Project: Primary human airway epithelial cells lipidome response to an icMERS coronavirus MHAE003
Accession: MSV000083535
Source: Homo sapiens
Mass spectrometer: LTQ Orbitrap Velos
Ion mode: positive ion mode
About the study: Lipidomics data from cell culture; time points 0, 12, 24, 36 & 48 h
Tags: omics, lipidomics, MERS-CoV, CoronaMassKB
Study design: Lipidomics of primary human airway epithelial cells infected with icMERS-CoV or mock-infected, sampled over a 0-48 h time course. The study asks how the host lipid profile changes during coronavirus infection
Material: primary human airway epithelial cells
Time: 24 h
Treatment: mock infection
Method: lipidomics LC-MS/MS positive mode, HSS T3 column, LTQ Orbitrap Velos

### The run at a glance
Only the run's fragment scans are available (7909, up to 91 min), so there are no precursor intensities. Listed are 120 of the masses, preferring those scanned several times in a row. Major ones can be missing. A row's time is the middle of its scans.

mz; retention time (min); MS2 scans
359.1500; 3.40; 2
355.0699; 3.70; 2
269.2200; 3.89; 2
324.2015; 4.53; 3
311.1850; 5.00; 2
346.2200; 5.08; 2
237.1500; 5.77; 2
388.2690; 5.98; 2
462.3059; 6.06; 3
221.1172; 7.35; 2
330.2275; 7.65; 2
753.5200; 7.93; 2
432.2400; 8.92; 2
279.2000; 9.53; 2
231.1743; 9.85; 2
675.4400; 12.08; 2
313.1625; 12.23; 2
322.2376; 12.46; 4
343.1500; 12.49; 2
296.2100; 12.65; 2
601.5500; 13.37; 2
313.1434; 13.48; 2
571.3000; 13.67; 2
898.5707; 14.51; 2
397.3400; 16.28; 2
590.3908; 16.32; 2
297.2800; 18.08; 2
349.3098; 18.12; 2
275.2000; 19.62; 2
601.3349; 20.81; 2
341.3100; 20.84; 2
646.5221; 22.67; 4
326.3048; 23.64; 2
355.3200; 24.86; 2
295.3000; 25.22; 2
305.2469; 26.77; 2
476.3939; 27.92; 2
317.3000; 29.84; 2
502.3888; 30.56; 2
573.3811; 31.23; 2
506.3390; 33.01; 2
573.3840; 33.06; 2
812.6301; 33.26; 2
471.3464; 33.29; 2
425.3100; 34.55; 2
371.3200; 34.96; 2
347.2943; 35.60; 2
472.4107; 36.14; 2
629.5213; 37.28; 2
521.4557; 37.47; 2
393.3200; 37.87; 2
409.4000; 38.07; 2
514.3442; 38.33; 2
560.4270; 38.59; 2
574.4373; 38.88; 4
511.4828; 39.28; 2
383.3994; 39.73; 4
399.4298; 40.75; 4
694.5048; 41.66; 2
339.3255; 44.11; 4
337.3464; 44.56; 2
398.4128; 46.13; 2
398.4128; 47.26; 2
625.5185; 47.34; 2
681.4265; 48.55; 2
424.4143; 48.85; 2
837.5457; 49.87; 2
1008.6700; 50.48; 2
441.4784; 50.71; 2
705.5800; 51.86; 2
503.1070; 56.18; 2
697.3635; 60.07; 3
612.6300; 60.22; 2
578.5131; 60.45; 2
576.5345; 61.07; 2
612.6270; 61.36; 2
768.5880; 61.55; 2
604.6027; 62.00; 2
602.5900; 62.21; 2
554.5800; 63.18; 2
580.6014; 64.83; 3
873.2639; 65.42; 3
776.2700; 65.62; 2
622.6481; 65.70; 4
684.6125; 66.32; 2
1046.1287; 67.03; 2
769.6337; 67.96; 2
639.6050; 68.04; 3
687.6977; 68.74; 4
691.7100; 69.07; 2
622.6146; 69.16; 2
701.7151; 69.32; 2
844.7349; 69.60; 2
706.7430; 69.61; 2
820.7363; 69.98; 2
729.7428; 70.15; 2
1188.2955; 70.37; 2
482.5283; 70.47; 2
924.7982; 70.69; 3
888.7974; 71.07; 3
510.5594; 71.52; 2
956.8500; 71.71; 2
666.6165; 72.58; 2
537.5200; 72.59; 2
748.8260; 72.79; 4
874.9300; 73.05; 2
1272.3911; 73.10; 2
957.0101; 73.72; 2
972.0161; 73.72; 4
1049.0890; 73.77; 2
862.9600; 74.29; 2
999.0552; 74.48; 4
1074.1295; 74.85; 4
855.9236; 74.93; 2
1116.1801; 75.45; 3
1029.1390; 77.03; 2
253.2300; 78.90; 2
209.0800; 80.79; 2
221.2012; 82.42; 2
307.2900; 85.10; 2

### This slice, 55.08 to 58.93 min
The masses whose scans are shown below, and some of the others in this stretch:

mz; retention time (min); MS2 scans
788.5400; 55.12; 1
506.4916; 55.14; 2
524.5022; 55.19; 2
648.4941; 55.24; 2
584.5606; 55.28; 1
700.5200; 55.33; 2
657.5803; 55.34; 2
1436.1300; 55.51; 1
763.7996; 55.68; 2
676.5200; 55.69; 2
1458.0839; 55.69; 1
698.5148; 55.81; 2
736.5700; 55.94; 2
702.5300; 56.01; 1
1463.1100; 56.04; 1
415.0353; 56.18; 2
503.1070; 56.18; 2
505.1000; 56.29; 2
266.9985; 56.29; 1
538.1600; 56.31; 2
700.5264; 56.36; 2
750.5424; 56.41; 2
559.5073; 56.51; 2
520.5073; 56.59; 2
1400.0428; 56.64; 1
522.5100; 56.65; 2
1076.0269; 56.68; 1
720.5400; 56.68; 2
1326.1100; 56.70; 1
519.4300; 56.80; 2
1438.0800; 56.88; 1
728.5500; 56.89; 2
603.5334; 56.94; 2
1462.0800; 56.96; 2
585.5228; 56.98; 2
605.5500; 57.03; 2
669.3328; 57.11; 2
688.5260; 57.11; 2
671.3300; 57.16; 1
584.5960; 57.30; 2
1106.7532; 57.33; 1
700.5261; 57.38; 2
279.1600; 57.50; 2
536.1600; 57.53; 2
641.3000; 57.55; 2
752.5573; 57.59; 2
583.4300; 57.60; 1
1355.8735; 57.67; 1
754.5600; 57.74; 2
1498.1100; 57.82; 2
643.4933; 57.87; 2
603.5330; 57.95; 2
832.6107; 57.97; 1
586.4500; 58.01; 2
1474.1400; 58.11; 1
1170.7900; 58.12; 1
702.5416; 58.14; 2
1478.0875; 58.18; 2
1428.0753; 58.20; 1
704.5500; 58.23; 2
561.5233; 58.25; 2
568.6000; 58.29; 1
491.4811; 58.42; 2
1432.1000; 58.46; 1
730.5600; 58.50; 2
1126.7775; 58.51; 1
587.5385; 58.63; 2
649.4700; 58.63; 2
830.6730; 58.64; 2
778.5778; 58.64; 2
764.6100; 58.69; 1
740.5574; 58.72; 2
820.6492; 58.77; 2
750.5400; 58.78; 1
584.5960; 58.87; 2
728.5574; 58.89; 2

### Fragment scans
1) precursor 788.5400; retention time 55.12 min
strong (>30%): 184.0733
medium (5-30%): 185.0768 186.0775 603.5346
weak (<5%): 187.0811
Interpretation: [M+H]+ of PS 36:2, C42H78NO10P. (p = 0.90).
Assigned peaks:
  m/z 184.0733 C5H15NO4P+
  m/z 603.5346 C39H71O4+ loss of C3H8NO6P

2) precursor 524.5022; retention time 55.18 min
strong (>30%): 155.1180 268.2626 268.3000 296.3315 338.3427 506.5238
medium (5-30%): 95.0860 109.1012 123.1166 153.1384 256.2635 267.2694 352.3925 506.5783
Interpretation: Likely the lipid Cer 33:1;O2 (C33H65NO3, [M+H]+). (p = 0.73).
Assigned peaks:
  m/z 95.0860 C7H11+
  m/z 109.1012 C8H13+
  m/z 123.1166 C9H15+
  m/z 256.2635 C16H34NO+
  m/z 267.2694 C18H35O+
  m/z 268.2626 C17H34NO+
  m/z 268.3000 C18H38N+
  m/z 296.3315 C20H42N+
  m/z 338.3427 C22H44NO+ loss of C11H22O2
  m/z 352.3925 C24H50N+ loss of C9H16O3

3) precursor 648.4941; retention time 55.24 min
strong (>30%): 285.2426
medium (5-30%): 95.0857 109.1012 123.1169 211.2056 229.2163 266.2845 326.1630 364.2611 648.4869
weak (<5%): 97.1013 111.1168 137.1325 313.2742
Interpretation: A weak lead: PE O-30:1, C35H70NO7P, [M+H]+. (p = 0.61).
Assigned peaks:
  m/z 95.0857 C7H11+
  m/z 109.1012 C8H13+
  m/z 123.1169 C9H15+
  m/z 211.2056 C14H27O+
  m/z 229.2163 C14H29O2+
  m/z 266.2845 C18H36N+
  m/z 285.2426 C17H33O3+
  m/z 313.2742 C19H37O3+
  m/z 364.2611 C18H39NO4P+

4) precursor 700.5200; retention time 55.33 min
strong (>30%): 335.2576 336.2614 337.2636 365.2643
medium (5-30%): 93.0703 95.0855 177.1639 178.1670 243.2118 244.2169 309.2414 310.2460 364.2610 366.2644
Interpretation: Low-mass fragments fit 95.0855 C7H11+, 93.0703 C7H9+.

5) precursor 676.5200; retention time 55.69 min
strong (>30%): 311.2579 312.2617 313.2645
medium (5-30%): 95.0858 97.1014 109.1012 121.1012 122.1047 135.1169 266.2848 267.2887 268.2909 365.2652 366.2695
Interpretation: Low-mass fragments fit 135.1169 C10H15+, 121.1012 C9H13+, 109.1012 C8H13+, 97.1014 C7H13+, 95.0858 C7H11+.

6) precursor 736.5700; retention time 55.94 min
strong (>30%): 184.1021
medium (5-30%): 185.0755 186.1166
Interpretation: Tentative composition C43H78NO8+. This scan alone may not settle the call. Some main peaks are unassigned, so the spectrum may be mixed.

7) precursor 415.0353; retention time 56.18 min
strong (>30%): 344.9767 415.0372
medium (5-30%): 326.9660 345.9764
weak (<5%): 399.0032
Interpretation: Likely inorganic or metal-containing ion. (p = 0.80)

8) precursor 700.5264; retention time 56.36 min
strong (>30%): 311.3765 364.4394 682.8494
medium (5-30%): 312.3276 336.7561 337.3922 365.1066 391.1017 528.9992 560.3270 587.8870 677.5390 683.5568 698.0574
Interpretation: Tentative composition C39H75NO7P+. Some main peaks are unassigned, so the spectrum may be mixed.

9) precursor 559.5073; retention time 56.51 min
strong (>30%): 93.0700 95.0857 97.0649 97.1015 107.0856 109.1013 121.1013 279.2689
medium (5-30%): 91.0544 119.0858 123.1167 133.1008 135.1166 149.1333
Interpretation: Formula candidates: C37H67O3+ 0.79. The first would be C37H66O3 as [M+H]+. Assuming C37H67O3+: fragment formulas: 279.2689 C19H35O+, 149.1333 C11H17+, 135.1166 C10H15+, 133.1008 C10H13+, 123.1167 C9H15+, 121.1013 C9H13+, 119.0858 C9H11+, 109.1013 C8H13+, 107.0856 C8H11+, 97.1015 C7H13+, 97.0649 C6H9O+, 95.0857 C7H11+, 93.0700 C7H9+, 91.0544 C7H7+.

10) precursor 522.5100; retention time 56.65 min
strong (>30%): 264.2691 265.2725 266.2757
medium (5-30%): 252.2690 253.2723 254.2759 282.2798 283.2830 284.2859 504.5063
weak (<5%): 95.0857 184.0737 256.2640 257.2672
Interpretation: Likely inorganic or metal-containing ion. This scan alone may not settle the call. (p = 0.74)

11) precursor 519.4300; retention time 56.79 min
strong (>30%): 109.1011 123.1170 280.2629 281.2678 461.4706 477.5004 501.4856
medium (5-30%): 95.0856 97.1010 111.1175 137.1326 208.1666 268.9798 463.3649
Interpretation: Low-mass fragments fit 137.1326 C10H17+, 123.1170 C9H15+, 111.1175 C8H15+, 109.1011 C8H13+, 97.1010 C7H13+, 95.0856 C7H11+.

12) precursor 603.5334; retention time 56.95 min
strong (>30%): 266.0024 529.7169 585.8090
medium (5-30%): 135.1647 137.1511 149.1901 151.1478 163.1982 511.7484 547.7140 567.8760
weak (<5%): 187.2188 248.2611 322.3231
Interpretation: Tentative composition C39H71O4+.

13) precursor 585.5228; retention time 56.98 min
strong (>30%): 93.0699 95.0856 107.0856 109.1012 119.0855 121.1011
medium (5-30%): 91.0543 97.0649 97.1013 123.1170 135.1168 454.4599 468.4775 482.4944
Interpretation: Tentative composition C39H69O3+.
Assigned peaks:
  m/z 91.0543 C7H7+
  m/z 93.0699 C7H9+
  m/z 95.0856 C7H11+
  m/z 97.0649 C6H9O+
  m/z 97.1013 C7H13+
  m/z 107.0856 C8H11+
  m/z 109.1012 C8H13+
  m/z 119.0855 C9H11+
  m/z 121.1011 C9H13+
  m/z 123.1170 C9H15+
  m/z 135.1168 C10H15+

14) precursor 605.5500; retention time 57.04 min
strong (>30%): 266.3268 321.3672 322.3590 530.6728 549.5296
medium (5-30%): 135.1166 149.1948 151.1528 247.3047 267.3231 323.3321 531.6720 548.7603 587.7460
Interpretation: Tentative composition C39H73O4+.

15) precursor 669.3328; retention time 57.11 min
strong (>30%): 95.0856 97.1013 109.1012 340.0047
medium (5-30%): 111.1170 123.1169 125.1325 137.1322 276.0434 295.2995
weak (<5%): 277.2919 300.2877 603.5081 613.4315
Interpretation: Low-mass fragments fit 137.1322 C10H17+, 125.1325 C9H17+, 123.1169 C9H15+, 111.1170 C8H15+, 109.1012 C8H13+, 97.1013 C7H13+, 95.0856 C7H11+.

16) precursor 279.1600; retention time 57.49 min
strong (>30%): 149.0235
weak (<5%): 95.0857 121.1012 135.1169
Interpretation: [M+H]+ of C16H22O4; a weak lead is Dibutyl phthalate, CCCCOC(=O)c1ccccc1C(=O)OCCCC or something close to it. (p = 0.52). Class: Benzene and substituted derivatives.
Assigned peaks:
  m/z 149.0235 C8H5O3+ loss of C8H18O

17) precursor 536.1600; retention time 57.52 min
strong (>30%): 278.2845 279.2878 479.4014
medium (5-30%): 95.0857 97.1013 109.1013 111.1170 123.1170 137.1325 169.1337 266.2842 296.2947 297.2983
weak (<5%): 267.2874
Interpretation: Low-mass fragments fit 137.1325 C10H17+, 123.1170 C9H15+, 111.1170 C8H15+, 109.1013 C8H13+, 97.1013 C7H13+, 95.0857 C7H11+.

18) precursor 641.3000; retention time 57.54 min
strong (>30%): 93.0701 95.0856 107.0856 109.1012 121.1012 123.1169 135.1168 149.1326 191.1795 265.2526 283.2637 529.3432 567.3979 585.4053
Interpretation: Tentative composition C28H49O16+. (p = 0.57).
Assigned peaks:
  m/z 93.0701 C7H9+
  m/z 95.0856 C7H11+
  m/z 107.0856 C8H11+
  m/z 109.1012 C8H13+
  m/z 121.1012 C9H13+
  m/z 123.1169 C9H15+
  m/z 135.1168 C10H15+
  m/z 149.1326 C11H17+
  m/z 191.1795 C14H23+
  m/z 265.2526 C18H33O+
  m/z 283.2637 C18H35O2+

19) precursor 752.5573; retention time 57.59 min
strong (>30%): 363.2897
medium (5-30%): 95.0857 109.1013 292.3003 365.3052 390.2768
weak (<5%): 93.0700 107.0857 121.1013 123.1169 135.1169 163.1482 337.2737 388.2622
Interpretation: Ion formula C43H79NO7P+; adduct and structure open. (p = 0.99). Class: Glycerophospholipids.
Assigned peaks:
  m/z 93.0700 C7H9+
  m/z 95.0857 C7H11+
  m/z 107.0857 C8H11+
  m/z 109.1013 C8H13+
  m/z 121.1013 C9H13+
  m/z 292.3003 C20H38N+
  m/z 363.2897 C23H39O3+
  m/z 365.3052 C23H41O3+

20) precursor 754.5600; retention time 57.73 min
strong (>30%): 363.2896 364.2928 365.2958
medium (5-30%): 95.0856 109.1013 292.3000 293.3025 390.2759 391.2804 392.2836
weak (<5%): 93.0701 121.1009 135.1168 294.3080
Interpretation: Low-mass fragments fit 109.1013 C8H13+, 95.0856 C7H11+.

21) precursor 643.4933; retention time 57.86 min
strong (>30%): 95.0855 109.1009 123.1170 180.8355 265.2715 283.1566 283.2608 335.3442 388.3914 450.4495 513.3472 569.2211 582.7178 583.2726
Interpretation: Tentative composition C40H67O6+. This scan alone may not settle the call.

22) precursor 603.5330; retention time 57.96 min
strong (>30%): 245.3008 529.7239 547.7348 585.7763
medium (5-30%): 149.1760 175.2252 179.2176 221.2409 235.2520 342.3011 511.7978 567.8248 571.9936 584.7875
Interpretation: Ion formula C39H71O4+; adduct and structure open. This scan alone may not settle the call.

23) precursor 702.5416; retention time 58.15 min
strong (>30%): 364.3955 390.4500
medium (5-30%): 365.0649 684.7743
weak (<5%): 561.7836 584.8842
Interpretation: Ion formula C39H77NO7P+; adduct and structure open. This scan alone may not settle the call.

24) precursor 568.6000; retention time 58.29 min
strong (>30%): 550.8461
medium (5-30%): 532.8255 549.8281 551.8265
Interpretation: Likely inorganic or metal-containing ion. (p = 0.80)

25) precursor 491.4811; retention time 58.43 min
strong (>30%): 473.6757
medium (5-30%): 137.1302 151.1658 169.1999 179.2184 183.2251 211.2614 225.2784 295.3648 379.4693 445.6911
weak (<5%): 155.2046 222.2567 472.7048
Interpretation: Tentative composition C33H63O2+. This scan alone may not settle the call. Some main peaks are unassigned, so the spectrum may be mixed.

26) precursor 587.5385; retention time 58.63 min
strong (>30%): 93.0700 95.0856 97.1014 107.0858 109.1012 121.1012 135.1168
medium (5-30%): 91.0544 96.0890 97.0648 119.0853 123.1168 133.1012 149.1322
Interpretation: Tentative composition C39H71O3+. (p = 0.71).
Assigned peaks:
  m/z 91.0544 C7H7+
  m/z 93.0700 C7H9+
  m/z 95.0856 C7H11+
  m/z 97.0648 C6H9O+
  m/z 97.1014 C7H13+
  m/z 107.0858 C8H11+
  m/z 109.1012 C8H13+
  m/z 119.0853 C9H11+
  m/z 121.1012 C9H13+
  m/z 123.1168 C9H15+
  m/z 133.1012 C10H13+
  m/z 135.1168 C10H15+
  m/z 149.1322 C11H17+

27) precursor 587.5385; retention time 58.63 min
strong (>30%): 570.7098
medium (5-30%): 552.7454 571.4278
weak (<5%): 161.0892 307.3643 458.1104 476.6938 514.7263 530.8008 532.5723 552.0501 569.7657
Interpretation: Tentative composition C39H71O3+. This scan alone may not settle the call. Some main peaks are unassigned, so the spectrum may be mixed.

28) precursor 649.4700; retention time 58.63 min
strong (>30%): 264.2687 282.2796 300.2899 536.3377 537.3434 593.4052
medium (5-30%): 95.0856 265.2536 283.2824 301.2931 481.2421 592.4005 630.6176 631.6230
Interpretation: Low-mass fragments fit 95.0856 C7H11+.

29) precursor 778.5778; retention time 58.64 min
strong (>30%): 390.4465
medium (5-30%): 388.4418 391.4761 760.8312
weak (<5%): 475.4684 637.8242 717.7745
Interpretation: Ion formula C45H81NO7P+; adduct and structure open. This scan alone may not settle the call. Some main peaks are unassigned, so the spectrum may be mixed.

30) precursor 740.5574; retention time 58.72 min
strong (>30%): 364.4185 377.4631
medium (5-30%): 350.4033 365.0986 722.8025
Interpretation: Tentative composition C42H79NO7P+. Some main peaks are unassigned, so the spectrum may be mixed.

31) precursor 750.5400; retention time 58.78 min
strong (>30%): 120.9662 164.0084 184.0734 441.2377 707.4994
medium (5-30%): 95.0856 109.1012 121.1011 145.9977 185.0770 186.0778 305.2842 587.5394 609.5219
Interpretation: Ion formula C41H78NNaO7P+; adduct and structure open. (p = 0.92). Class: Glycerophospholipids. This scan alone may not settle the call.
Assigned peaks:
  m/z 95.0856 C7H11+
  m/z 109.1012 C8H13+
  m/z 121.1011 C9H13+
  m/z 145.9977 C2H6NNaO3P+
  m/z 164.0084 C2H8NNaO4P+
  m/z 305.2842 C21H37O+
  m/z 609.5219 C39H70NaO3+ loss of C2H8NO4P
  m/z 707.4994 C39H73NaO7P+ loss of C2H5N

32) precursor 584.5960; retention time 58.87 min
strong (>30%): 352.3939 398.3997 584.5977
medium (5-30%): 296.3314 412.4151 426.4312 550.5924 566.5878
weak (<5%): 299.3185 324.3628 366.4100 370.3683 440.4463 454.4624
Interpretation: Tentative composition C37H78NO3+. (p = 0.77).
Assigned peaks:
  m/z 296.3314 C20H42N+
  m/z 352.3939 C24H50N+
  m/z 398.3997 C25H52NO2+ loss of C12H26O
  m/z 412.4151 C26H54NO2+ loss of C11H24O
  m/z 426.4312 C27H56NO2+ loss of C10H22O
  m/z 440.4463 C28H58NO2+ loss of C9H20O
  m/z 566.5878 C37H76NO2+ loss of H2O
  m/z 584.5977 C37H78NO3+ (precursor)

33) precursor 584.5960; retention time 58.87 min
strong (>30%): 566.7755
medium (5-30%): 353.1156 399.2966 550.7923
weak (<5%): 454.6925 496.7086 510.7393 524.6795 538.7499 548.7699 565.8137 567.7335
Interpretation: Tentative composition C37H78NO3+. This scan alone may not settle the call. Some main peaks are unassigned, so the spectrum may be mixed.

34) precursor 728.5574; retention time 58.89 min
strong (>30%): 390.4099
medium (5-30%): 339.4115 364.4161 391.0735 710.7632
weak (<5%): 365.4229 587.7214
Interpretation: C41H79NO7P+; most likely C41H78NO7P as [M+H]+. No structure assigned. (p = 0.93). Class: Glycerophospholipids. This scan alone may not settle the call.
Assigned peaks:
  m/z 390.4099 C27H52N+

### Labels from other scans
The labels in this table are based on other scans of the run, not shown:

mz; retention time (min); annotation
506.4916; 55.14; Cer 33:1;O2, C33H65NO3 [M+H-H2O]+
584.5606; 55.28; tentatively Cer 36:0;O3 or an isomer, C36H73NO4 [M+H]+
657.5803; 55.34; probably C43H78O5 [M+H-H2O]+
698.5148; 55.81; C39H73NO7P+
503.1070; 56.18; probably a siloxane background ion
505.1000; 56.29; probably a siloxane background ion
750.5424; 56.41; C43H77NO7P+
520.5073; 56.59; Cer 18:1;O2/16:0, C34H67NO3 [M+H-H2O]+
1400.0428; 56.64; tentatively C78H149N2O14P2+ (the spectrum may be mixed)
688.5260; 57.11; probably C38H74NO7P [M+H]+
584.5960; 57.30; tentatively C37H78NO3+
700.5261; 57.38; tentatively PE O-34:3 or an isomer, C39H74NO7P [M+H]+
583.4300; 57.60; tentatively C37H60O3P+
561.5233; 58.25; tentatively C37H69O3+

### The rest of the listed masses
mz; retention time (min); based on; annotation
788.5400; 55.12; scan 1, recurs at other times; PS 36:2, C42H78NO10P [M+H]+ (perhaps background, or a peak's tail)
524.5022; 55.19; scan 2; likely Cer 33:1;O2, C33H65NO3 [M+H]+
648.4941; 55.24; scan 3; tentatively PE O-30:1, C35H70NO7P [M+H]+
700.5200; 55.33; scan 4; no label
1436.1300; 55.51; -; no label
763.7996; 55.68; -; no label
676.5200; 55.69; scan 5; no label
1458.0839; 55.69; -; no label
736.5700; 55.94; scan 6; tentatively C43H78NO8+ (the spectrum may be mixed)
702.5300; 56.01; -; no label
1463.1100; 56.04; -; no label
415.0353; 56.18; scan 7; probably an inorganic or metal-containing ion
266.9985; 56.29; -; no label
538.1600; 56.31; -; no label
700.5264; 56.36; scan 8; tentatively C39H75NO7P+ (the spectrum may be mixed)
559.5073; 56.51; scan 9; no label
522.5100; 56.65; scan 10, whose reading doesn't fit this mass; no label
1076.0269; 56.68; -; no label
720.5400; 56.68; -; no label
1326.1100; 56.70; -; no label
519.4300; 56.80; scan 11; no label
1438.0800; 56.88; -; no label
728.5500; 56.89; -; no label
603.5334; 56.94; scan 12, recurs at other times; tentatively C39H71O4+ (perhaps background, or a peak's tail)
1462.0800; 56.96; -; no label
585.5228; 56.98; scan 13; tentatively C39H69O3+
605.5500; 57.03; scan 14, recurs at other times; tentatively C39H73O4+ (perhaps background, or a peak's tail)
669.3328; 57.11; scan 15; no label
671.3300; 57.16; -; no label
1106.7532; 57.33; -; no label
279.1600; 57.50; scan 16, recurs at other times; tentatively Dibutyl phthalate or an isomer, C16H22O4 [M+H]+, usually a lab contaminant (perhaps background, or a peak's tail)
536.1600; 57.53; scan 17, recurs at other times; no label (perhaps background, or a peak's tail)
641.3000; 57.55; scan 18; tentatively C28H49O16+
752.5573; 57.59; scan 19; C43H79NO7P+
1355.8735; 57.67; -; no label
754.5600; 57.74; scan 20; no label
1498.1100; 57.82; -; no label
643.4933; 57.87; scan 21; tentatively C40H67O6+
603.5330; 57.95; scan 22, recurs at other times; probably C39H71O4+ (perhaps background, or a peak's tail)
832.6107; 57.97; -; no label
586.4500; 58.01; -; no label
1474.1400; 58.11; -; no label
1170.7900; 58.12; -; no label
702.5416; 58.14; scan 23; probably C39H77NO7P+
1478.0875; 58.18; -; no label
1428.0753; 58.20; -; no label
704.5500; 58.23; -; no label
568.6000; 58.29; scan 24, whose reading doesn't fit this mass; no label
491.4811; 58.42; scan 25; tentatively C33H63O2+ (the spectrum may be mixed)
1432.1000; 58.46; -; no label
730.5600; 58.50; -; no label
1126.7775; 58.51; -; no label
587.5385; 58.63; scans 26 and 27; tentatively C39H71O3+
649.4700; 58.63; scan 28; no label
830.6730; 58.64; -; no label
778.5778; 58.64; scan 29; probably C45H81NO7P+ (the spectrum may be mixed)
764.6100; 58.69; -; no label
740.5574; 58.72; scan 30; tentatively C42H79NO7P+ (the spectrum may be mixed)
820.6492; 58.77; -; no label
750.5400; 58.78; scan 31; probably C41H78NNaO7P+
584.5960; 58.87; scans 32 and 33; tentatively C37H78NO3+
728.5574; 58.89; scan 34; probably C41H78NO7P [M+H]+